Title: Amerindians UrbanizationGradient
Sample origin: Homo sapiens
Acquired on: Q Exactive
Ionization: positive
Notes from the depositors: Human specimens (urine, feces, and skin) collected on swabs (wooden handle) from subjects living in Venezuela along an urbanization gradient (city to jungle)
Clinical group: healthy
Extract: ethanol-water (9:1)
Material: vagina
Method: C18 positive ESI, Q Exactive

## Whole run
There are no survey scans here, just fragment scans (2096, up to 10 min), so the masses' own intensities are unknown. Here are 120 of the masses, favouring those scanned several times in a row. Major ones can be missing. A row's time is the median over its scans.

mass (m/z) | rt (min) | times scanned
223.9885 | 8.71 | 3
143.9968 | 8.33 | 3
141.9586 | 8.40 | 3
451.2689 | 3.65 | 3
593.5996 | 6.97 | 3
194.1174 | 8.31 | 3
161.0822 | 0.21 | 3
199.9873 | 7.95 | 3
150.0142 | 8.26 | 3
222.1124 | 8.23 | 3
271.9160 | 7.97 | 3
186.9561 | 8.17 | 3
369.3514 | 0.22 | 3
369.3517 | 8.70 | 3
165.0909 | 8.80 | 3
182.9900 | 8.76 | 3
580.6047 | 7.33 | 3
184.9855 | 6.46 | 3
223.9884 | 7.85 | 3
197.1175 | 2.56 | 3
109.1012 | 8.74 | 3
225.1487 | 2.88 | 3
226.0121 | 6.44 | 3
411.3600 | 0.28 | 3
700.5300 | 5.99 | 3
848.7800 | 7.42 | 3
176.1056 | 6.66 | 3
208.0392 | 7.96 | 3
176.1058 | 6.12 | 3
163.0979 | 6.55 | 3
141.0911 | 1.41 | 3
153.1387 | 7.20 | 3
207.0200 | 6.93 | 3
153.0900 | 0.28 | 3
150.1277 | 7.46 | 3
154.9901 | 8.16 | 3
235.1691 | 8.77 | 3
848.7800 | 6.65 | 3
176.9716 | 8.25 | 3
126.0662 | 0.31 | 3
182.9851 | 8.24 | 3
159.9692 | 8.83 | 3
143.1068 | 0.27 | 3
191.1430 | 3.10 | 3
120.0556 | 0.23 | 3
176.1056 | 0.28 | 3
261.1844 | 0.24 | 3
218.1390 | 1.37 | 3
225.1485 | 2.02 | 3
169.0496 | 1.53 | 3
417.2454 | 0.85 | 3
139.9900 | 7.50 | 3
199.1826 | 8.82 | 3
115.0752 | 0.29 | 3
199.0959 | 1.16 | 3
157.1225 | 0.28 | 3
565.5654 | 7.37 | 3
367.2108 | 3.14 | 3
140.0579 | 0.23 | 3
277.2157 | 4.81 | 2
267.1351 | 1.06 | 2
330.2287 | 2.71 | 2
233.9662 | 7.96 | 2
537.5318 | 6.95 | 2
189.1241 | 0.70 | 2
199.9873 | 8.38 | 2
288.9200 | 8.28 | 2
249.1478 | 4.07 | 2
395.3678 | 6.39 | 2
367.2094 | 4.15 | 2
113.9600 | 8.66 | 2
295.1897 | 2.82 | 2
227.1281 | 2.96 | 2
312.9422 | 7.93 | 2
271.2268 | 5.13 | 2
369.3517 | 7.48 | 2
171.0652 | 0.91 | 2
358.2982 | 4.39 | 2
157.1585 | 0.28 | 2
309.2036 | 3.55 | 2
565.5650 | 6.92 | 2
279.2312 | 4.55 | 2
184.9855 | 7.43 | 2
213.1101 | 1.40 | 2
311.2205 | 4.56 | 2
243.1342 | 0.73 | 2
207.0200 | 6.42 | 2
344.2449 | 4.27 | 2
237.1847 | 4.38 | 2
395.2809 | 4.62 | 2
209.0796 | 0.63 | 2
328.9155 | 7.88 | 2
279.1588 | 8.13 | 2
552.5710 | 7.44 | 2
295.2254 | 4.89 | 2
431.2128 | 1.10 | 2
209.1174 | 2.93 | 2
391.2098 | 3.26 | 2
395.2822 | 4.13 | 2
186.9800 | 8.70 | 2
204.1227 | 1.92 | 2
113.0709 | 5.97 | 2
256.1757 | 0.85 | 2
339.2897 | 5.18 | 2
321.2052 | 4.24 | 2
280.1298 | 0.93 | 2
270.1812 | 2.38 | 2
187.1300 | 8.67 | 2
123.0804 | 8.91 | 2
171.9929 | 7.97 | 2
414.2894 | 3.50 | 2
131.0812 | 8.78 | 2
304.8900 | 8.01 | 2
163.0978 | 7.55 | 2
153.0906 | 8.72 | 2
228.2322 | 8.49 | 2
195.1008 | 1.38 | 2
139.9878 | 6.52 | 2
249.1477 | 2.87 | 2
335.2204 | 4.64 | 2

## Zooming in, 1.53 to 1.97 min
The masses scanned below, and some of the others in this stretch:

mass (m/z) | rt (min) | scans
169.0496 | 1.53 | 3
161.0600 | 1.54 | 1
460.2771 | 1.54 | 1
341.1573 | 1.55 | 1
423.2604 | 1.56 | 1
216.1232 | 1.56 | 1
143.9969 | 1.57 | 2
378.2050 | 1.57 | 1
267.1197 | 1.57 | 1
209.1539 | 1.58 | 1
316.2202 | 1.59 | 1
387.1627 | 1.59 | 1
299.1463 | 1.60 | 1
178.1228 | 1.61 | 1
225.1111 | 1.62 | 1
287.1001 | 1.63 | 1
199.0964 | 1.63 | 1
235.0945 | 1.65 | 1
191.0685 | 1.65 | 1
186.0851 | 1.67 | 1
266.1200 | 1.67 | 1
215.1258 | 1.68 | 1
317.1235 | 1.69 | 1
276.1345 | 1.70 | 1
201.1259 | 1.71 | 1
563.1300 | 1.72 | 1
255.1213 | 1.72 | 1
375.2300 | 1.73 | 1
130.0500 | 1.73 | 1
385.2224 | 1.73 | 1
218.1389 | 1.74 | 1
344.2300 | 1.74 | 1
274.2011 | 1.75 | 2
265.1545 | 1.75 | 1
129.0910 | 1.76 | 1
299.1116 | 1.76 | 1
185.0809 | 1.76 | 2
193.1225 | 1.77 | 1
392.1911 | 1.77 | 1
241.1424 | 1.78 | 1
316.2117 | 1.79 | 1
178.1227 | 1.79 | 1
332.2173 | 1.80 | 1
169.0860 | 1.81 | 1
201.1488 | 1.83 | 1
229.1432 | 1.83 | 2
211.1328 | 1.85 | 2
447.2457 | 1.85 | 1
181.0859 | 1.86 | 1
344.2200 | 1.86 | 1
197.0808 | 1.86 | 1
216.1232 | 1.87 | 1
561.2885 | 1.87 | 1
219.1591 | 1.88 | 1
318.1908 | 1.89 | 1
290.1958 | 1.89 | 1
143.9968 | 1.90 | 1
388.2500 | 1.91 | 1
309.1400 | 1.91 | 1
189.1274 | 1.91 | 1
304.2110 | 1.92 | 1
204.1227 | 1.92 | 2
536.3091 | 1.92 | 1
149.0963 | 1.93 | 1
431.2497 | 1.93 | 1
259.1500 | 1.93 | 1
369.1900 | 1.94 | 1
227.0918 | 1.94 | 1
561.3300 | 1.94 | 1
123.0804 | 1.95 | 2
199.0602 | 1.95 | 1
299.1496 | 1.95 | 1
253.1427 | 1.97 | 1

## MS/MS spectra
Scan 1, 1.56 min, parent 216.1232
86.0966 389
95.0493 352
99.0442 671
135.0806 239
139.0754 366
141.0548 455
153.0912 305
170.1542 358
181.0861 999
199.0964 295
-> The ion is C10H18NO4+. Confidence 1.00.
Annotated peaks: 95.0493 = C6H7O+; 99.0442 = C5H7O2+; 135.0806 = C9H11O+; 139.0754 = C8H11O2+ (C2H7NO2 lost); 141.0548 = C7H9O3+ (C3H9NO lost); 153.0912 = C9H13O2+ (CH5NO2 lost); 181.0861 = C10H13O3+ (H2O + NH3 lost); 199.0964 = C10H15O4+ (NH3 lost)

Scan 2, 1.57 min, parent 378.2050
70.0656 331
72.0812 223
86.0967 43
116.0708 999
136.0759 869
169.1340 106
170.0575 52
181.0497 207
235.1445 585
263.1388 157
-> C19H28N3O5+; most likely C19H27N3O5 as [M+H]+. No structure assigned. Confidence 0.99. Likely class: Carboxylic acids and derivatives.
Ranked candidates for C19H27N3O5 [M+H]+: Val-Tyr-Pro, CC(C)C(N)C(=O)NC(Cc1ccc(O)cc1)C(=O)N1CCCC1C(=O)O: 27%; Tyr-Val-Pro, CC(C)C(NC(=O)C(N)Cc1ccc(O)cc1)C(=O)N1CCCC1C(=O)O: 20%; other: 53%
Annotated peaks: 70.0656 = C4H8N+; 72.0812 = C4H10N+; 86.0967 = C5H12N+; 116.0708 = C5H10NO2+; 136.0759 = C8H10NO+; 169.1340 = C9H17N2O+; 181.0497 = C9H9O4+; 235.1445 = C13H19N2O2+; 263.1388 = C14H19N2O3+

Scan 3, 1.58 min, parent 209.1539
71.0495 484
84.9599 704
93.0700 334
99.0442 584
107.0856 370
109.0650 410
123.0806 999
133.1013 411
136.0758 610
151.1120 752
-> Small ions: 107.0856 C8H11+, 93.0700 C7H9+, 71.0495 C4H7O+. Formula: undetermined. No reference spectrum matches.

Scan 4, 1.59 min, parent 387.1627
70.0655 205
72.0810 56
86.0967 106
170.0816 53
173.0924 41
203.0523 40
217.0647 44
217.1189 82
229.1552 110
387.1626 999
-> Small ions: 86.0967 C5H12N+, 72.0810 C4H10N+, 70.0655 C4H8N+. Often a marker: 86.0967 (leucine or isoleucine immonium), 70.0655 (proline immonium); isomers are possible. Formula: undetermined. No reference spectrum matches.

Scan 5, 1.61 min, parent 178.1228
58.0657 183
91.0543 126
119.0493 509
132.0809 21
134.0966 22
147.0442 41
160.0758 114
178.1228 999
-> The ion is C11H16NO+. Confidence 1.00.
Ranked candidates for C11H16NO [M]+: (2-formylphenyl)methyl-trimethylazanium, C[N+](C)(C)Cc1ccccc1C=O: 16%; trimethyl(phenacyl)azanium, C[N+](C)(C)CC(=O)c1ccccc1: 9%; (3-formylphenyl)methyl-trimethylazanium, C[N+](C)(C)Cc1cccc(C=O)c1: 6%; other: 69%
Annotated peaks: 58.0657 = C3H8N+; 91.0543 = C7H7+ (C4H9NO lost); 119.0493 = C8H7O+ (C3H9N lost); 132.0809 = C9H10N+ (C2H6O lost); 134.0966 = C9H12N+ (C2H4O lost); 178.1228 = precursor

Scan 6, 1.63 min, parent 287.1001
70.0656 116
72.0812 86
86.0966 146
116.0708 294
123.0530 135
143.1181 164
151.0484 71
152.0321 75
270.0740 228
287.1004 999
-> [M+Na]+ of C13H16N2O4; best candidate, uncertain: Phenylacetylglutamine, NC(=O)CCC(NC(=O)Cc1ccccc1)C(=O)O. Confidence 0.54. Likely class: Carboxylic acids and derivatives.
Ranked candidates for C13H16N2O4 [M+Na]+: Phenylacetylglutamine, NC(=O)CCC(NC(=O)Cc1ccccc1)C(=O)O: 54%; other: 46%
Annotated peaks: 70.0656 = C4H8N+; 72.0812 = C4H10N+; 86.0966 = C5H12N+; 116.0708 = C5H10NO2+; 123.0530 = C4H8N2NaO+; 151.0484 = C5H8N2NaO2+; 152.0321 = C5H7NNaO3+; 270.0740 = C13H13NNaO4+ (NH3 lost); 287.1004 = precursor

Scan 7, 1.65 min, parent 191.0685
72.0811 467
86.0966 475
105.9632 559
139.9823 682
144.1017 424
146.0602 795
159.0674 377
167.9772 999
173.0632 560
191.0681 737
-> Small ions: 86.0966 C5H12N+, 72.0811 C4H10N+. Often a marker: 86.0966 (leucine or isoleucine immonium); isomers are possible. Formula: undetermined. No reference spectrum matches.

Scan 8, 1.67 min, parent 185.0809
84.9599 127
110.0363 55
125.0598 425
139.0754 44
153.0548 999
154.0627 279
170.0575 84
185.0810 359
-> C9H12O4, seen as [M+H]+. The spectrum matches 3,4,5-Trimethoxyphenol, COc1cc(O)cc(OC)c1OC (MSI level 2). (Benzenoids / Phenols).
Annotated peaks: 125.0598 = C7H9O2+ (C2H4O2 lost); 153.0548 = C8H9O3+ (CH4O lost); 154.0627 = C8H10O3+•; 185.0810 = precursor

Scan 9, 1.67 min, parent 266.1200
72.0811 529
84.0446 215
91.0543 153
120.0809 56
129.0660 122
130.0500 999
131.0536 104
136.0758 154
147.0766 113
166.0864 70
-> Small ions: 120.0809 C8H10N+, 91.0543 C7H7+, 84.0446 C4H6NO+, 72.0811 C4H10N+. Often a marker: 91.0543 (benzyl or tropylium), 84.0446 (glutamate or glutamine fragment); isomers are possible. Formula: undetermined. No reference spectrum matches.

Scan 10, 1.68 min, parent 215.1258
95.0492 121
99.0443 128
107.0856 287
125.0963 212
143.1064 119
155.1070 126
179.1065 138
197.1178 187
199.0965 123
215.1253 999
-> Formula: undetermined. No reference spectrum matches.

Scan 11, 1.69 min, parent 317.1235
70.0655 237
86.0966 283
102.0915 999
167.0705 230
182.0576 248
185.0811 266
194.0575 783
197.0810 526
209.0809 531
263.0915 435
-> Neutral losses: 3 H2O to 263.0915, C5H8O4 to 185.0811. Small ions: 86.0966 C5H12N+, 70.0655 C4H8N+. Often a marker: 86.0966 (leucine or isoleucine immonium), 70.0655 (proline immonium); isomers are possible. Formula: undetermined. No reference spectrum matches.

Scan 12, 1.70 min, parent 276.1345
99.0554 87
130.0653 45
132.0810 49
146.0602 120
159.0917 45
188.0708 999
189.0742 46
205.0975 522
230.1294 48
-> [M+H]+ of C14H17N3O3; probably Alanyl-tryptophan, CC(N)C(=O)NC(Cc1c[nH]c2ccccc12)C(=O)O or a near isomer. Confidence 0.74. Likely class: Carboxylic acids and derivatives.
Annotated peaks: 99.0554 = C4H7N2O+; 130.0653 = C9H8N+; 132.0810 = C9H10N+; 146.0602 = C9H8NO+; 159.0917 = C10H11N2+; 188.0708 = C11H10NO2+ (C3H8N2O lost); 205.0975 = C11H13N2O2+ (C3H5NO lost); 230.1294 = C13H16N3O+ (CH2O2 lost)

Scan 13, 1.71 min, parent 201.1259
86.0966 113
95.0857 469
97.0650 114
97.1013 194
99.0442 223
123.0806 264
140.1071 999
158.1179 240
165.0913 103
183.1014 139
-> Small ions: 97.1013 C7H13+, 95.0857 C7H11+. Formula: undetermined. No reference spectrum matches.

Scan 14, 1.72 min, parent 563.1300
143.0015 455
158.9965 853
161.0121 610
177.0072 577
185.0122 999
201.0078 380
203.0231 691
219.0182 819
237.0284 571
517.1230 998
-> Neutral losses: CH2O2 to 517.1230. Formula: undetermined. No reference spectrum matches.

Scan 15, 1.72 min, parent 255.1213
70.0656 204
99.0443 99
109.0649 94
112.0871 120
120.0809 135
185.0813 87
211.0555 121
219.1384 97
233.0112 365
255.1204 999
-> Small ions: 120.0809 C8H10N+, 70.0656 C4H8N+. Often a marker: 120.0809 (phenylalanine immonium), 70.0656 (proline immonium); isomers are possible. Formula: undetermined. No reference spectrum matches.

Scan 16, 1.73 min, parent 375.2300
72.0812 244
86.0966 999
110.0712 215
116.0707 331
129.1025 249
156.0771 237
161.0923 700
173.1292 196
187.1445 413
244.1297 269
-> Small ions: 116.0707 C5H10NO2+, 86.0966 C5H12N+, 72.0812 C4H10N+. Often a marker: 86.0966 (leucine or isoleucine immonium); isomers are possible. Formula: undetermined. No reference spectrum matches.

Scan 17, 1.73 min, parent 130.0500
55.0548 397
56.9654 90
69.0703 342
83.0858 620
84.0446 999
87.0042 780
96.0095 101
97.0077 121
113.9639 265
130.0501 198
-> The ion is C5H8NO3+. Much of the strong signal is not assigned to this ion.

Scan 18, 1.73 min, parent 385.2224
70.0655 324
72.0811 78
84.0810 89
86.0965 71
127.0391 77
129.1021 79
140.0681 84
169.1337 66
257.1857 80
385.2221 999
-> Small ions: 86.0965 C5H12N+, 84.0810 C5H10N+, 72.0811 C4H10N+, 70.0655 C4H8N+. Often a marker: 86.0965 (leucine or isoleucine immonium), 84.0810 (lysine or pipecolate immonium), 70.0655 (proline immonium); isomers are possible. Candidate ion formulas, none certain: C21H29N4O3+, score 0.12. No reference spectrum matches.

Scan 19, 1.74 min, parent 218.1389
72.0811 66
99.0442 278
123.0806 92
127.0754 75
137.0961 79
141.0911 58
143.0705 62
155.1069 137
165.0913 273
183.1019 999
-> C10H20NO4+; most likely C10H16O4 as [M+NH4]+. No structure assigned. Confidence 0.96.
Ranked candidates for C10H16O4 [M+NH4]+: 6,9-dioxo-decanoic acid, CC(=O)CCC(=O)CCCCC(=O)O: 17%; other: 83%
Annotated peaks: 99.0442 = C5H7O2+; 127.0754 = C7H11O2+ (C3H9NO2 lost); 137.0961 = C9H13O+; 141.0911 = C8H13O2+ (C2H7NO2 lost); 143.0705 = C7H11O3+ (C3H9NO lost); 155.1069 = C9H15O2+ (CH5NO2 lost); 165.0913 = C10H13O2+ (2 H2O + NH3 lost); 183.1019 = C10H15O3+ (H2O + NH3 lost)

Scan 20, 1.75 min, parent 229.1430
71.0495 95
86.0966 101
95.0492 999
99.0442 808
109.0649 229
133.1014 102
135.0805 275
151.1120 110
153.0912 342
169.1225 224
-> Neutral losses: C2H4O2 to 169.1225. Small ions: 86.0966 C5H12N+, 71.0495 C4H7O+. Formula: undetermined. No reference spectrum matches.

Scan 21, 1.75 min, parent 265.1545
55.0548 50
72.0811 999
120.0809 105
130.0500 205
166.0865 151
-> [M+H]+ of C14H20N2O3; probably Valylphenylalanine, CC(C)C(N)C(=O)NC(Cc1ccccc1)C(=O)O or a near isomer. Confidence 0.72. Likely class: Carboxylic acids and derivatives.
Annotated peaks: 55.0548 = C4H7+; 72.0811 = C4H10N+; 120.0809 = C8H10N+; 130.0500 = C5H8NO3+; 166.0865 = C9H12NO2+ (C5H9NO lost)

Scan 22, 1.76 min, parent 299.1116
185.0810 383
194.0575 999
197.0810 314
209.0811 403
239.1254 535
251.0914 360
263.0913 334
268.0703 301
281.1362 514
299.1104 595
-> Neutral losses: CH5N to 268.0703, 2 H2O to 263.0913. Formula: undetermined. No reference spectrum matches.

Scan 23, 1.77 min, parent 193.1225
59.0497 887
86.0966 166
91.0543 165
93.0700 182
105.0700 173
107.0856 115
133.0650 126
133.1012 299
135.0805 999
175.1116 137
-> Neutral losses: H2O to 175.1116. Small ions: 107.0856 C8H11+, 105.0700 C8H9+, 93.0700 C7H9+, 91.0543 C7H7+, 86.0966 C5H12N+, 59.0497 C3H7O+. Often a marker: 91.0543 (benzyl or tropylium), 86.0966 (leucine or isoleucine immonium); isomers are possible. Formula: undetermined. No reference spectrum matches.

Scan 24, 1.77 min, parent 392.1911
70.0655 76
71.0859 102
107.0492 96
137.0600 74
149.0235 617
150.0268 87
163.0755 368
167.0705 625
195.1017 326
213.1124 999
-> Tentatively Dihydrosyringin, COc1cc(CCCO)cc(OC)c1OC1OC(CO)C(O)C(O)C1O or a related isomer (C17H26O9, [M+NH4]+). Confidence 0.61. Likely class: Organooxygen compounds.
Annotated peaks: 71.0859 = C5H11+; 107.0492 = C7H7O+; 137.0600 = C8H9O2+; 149.0235 = C8H5O3+; 163.0755 = C10H11O2+; 167.0705 = C9H11O3+; 195.1017 = C11H15O3+; 213.1124 = C11H17O4+

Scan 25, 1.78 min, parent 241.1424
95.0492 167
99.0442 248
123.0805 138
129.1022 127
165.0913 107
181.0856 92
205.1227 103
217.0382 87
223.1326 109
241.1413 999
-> Neutral losses: H2O to 223.1326, 2 H2O to 205.1227. Formula: undetermined. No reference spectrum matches. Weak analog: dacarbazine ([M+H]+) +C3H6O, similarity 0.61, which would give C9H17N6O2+.

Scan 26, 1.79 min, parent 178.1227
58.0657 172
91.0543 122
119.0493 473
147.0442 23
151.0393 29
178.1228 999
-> The ion is C11H16NO+. Confidence 1.00.
Ranked candidates for C11H16NO [M]+: (2-formylphenyl)methyl-trimethylazanium, C[N+](C)(C)Cc1ccccc1C=O: 16%; trimethyl(phenacyl)azanium, C[N+](C)(C)CC(=O)c1ccccc1: 9%; (3-formylphenyl)methyl-trimethylazanium, C[N+](C)(C)Cc1cccc(C=O)c1: 6%; other: 69%
Annotated peaks: 58.0657 = C3H8N+; 91.0543 = C7H7+ (C4H9NO lost); 119.0493 = C8H7O+ (C3H9N lost); 178.1228 = precursor

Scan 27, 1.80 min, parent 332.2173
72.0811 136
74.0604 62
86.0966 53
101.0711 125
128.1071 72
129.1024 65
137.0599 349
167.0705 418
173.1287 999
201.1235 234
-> C15H30N3O5+; most likely C15H29N3O5 as [M+H]+. No structure assigned. Confidence 0.87.
Ranked candidates for C15H29N3O5 [M+H]+: Thr-Val-Leu, CC(C)CC(NC(=O)C(NC(=O)C(N)C(C)O)C(C)C)C(=O)O: 17%; Thr-Val-Ile, CCC(C)C(NC(=O)C(NC(=O)C(N)C(C)O)C(C)C)C(=O)O: 9%; other: 74%
Annotated peaks: 72.0811 = C4H10N+; 74.0604 = C3H8NO+; 86.0966 = C5H12N+; 101.0711 = C4H9N2O+; 128.1071 = C7H14NO+; 129.1024 = C6H13N2O+; 137.0599 = C8H9O2+; 167.0705 = C9H11O3+; 173.1287 = C8H17N2O2+; 201.1235 = C9H17N2O3+

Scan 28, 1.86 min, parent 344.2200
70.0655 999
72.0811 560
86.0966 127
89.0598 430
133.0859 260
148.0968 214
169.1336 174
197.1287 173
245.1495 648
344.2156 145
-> Small ions: 148.0968 C6H14NO3+, 89.0598 C4H9O2+, 86.0966 C5H12N+, 72.0811 C4H10N+, 70.0655 C4H8N+. Often a marker: 89.0598 (polyethylene glycol unit), 70.0655 (proline immonium); isomers are possible. Candidate ion formulas, none certain: C16H30N3O5+, score 0.36. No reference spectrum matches.

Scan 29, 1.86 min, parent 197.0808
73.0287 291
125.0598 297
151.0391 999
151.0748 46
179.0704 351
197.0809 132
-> [M+H]+ of C10H12O4; best candidate, uncertain: beta-Hydroxypropiovanillone, COc1cc(C(=O)CCO)ccc1O. Confidence 0.57. Likely class: Organooxygen compounds.
Ranked candidates for C10H12O4 [M+H]+: beta-Hydroxypropiovanillone, COc1cc(C(=O)CCO)ccc1O: 57%; 3-hydroxy-1-(3-hydroxy-4-methoxyphenyl)propan-1-one, COc1ccc(C(=O)CCO)cc1O: 3%; other: 40%
Annotated peaks: 73.0287 = C3H5O2+; 125.0598 = C7H9O2+ (C3H4O2 lost); 151.0391 = C8H7O3+ (C2H6O lost); 151.0748 = C9H11O2+ (CH2O2 lost); 179.0704 = C10H11O3+ (H2O lost); 197.0809 = precursor

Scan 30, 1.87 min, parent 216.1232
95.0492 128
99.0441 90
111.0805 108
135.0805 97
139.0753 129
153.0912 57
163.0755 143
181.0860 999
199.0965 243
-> C10H18NO4+; most likely C10H14O4 as [M+NH4]+. No structure assigned. Confidence 0.97.
Ranked candidates for C10H14O4 [M+NH4]+: 1-(2-methyl-5-oxooxolan-2-yl)pentane-1,4-dione, CC(=O)CCC(=O)C1(C)CCC(=O)O1: 15%; 5-methyl-5-[(5-oxooxolan-2-yl)methyl]oxolan-2-one, CC1(CC2CCC(=O)O2)CCC(=O)O1: 3%; other: 82%
Annotated peaks: 95.0492 = C6H7O+; 99.0441 = C5H7O2+; 111.0805 = C7H11O+; 135.0805 = C9H11O+; 139.0753 = C8H11O2+ (C2H7NO2 lost); 153.0912 = C9H13O2+ (CH5NO2 lost); 163.0755 = C10H11O2+ (2 H2O + NH3 lost); 181.0860 = C10H13O3+ (H2O + NH3 lost); 199.0965 = C10H15O4+ (NH3 lost)

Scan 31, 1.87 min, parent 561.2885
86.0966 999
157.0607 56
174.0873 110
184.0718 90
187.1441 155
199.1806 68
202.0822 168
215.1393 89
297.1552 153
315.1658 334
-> Small ions: 157.0607 C6H9N2O3+, 86.0966 C5H12N+. Formula: undetermined. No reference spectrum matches.

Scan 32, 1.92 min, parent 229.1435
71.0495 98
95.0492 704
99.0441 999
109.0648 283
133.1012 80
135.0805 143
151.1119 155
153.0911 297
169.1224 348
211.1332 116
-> C12H21O4+; most likely C12H20O4 as [M+H]+. No structure assigned. Confidence 0.97.
Annotated peaks: 71.0495 = C4H7O+; 95.0492 = C6H7O+; 99.0441 = C5H7O2+; 109.0648 = C7H9O+; 135.0805 = C9H11O+; 151.1119 = C10H15O+ (C2H6O3 lost); 153.0911 = C9H13O2+ (C3H8O2 lost); 169.1224 = C10H17O2+ (C2H4O2 lost); 211.1332 = C12H19O3+ (H2O lost)

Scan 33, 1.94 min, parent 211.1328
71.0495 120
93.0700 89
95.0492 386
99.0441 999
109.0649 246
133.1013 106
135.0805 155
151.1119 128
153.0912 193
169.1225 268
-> The ion is C12H19O3+. Confidence 1.00.
Annotated peaks: 71.0495 = C4H7O+; 93.0700 = C7H9+; 95.0492 = C6H7O+; 99.0441 = C5H7O2+; 109.0649 = C7H9O+; 135.0805 = C9H11O+ (C3H8O2 lost); 151.1119 = C10H15O+ (C2H4O2 lost); 153.0912 = C9H13O2+ (C3H6O lost); 169.1225 = C10H17O2+ (C2H2O lost)

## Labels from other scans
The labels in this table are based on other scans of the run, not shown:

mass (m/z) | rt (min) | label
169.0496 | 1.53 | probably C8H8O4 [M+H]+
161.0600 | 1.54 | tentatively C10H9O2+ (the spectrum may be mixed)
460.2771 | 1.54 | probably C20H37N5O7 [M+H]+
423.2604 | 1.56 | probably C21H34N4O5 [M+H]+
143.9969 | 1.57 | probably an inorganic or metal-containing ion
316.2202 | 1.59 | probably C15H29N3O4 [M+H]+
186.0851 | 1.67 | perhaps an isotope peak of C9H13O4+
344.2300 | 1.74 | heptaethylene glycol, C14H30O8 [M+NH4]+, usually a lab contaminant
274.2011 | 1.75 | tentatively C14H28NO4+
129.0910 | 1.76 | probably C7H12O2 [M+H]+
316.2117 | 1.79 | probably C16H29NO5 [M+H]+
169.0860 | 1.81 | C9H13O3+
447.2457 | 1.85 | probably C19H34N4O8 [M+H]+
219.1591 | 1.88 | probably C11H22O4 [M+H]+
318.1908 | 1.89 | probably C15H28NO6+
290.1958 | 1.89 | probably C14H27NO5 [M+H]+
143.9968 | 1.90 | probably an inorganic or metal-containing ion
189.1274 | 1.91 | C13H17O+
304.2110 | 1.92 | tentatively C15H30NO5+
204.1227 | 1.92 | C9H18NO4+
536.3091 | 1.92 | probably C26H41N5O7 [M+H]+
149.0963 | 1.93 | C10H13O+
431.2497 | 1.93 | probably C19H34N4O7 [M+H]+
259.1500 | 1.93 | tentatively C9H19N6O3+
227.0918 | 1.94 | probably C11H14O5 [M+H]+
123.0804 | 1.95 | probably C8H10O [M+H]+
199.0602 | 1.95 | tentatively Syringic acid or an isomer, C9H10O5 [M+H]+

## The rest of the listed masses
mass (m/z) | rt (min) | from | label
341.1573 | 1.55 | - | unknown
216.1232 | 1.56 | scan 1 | C10H18NO4+
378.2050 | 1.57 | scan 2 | probably C19H27N3O5 [M+H]+
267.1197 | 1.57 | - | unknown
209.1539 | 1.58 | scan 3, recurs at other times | unknown (perhaps background, or a peak's tail)
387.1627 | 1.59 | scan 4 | unknown
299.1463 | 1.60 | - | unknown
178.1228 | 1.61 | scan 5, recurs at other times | C11H16NO+ (perhaps background, or a peak's tail)
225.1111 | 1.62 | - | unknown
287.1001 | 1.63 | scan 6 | tentatively Phenylacetylglutamine, C13H16N2O4 [M+Na]+
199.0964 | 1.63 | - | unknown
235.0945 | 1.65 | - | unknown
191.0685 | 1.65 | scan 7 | unknown
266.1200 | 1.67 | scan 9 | unknown
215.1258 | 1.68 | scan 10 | unknown
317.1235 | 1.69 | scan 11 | unknown
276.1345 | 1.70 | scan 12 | likely Alanyl-tryptophan or an isomer, C14H17N3O3 [M+H]+
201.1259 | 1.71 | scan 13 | unknown
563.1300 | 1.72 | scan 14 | unknown
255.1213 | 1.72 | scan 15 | unknown
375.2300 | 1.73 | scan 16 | unknown
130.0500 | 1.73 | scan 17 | probably C5H8NO3+ (the spectrum may be mixed)
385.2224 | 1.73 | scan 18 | unknown
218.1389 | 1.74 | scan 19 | probably C10H16O4 [M+NH4]+
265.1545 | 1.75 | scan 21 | likely Valylphenylalanine or an isomer, C14H20N2O3 [M+H]+
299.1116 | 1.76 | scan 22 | unknown
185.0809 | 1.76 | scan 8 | putatively 3,4,5-Trimethoxyphenol, C9H12O4 [M+H]+
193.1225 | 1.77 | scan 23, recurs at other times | unknown (perhaps background, or a peak's tail)
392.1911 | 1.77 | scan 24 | tentatively Dihydrosyringin or an isomer, C17H26O9 [M+NH4]+
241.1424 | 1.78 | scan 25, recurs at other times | unknown (perhaps background, or a peak's tail)
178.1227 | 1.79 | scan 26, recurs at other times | C11H16NO+ (perhaps background, or a peak's tail)
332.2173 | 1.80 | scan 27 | probably C15H29N3O5 [M+H]+
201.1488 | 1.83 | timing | probably [M+H-H2O]+ of the molecule that gives 219.1591 (C11H22O4)
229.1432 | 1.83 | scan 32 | probably C12H20O4 [M+H]+
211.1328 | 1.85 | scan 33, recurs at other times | C12H19O3+ (perhaps background, or a peak's tail)
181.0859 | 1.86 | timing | probably [M+H-H2O]+ of the molecule that gives 216.1232 (C10H14O4)
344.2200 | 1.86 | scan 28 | unknown
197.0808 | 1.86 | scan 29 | tentatively beta-Hydroxypropiovanillone, C10H12O4 [M+H]+
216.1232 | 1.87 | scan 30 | probably C10H14O4 [M+NH4]+
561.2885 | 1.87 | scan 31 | unknown
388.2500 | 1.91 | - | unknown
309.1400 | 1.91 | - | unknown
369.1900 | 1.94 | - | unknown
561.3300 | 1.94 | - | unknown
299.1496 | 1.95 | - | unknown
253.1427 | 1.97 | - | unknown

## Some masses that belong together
- At 1.87 min, 2 masses probably come from one molecule, C10H14O4: 216.1232 [M+NH4]+ and 181.0859 [M+H-H2O]+.
- At 1.88 min, 2 masses probably come from one molecule, C11H22O4: 219.1591 [M+H]+ and 201.1488 [M+H-H2O]+.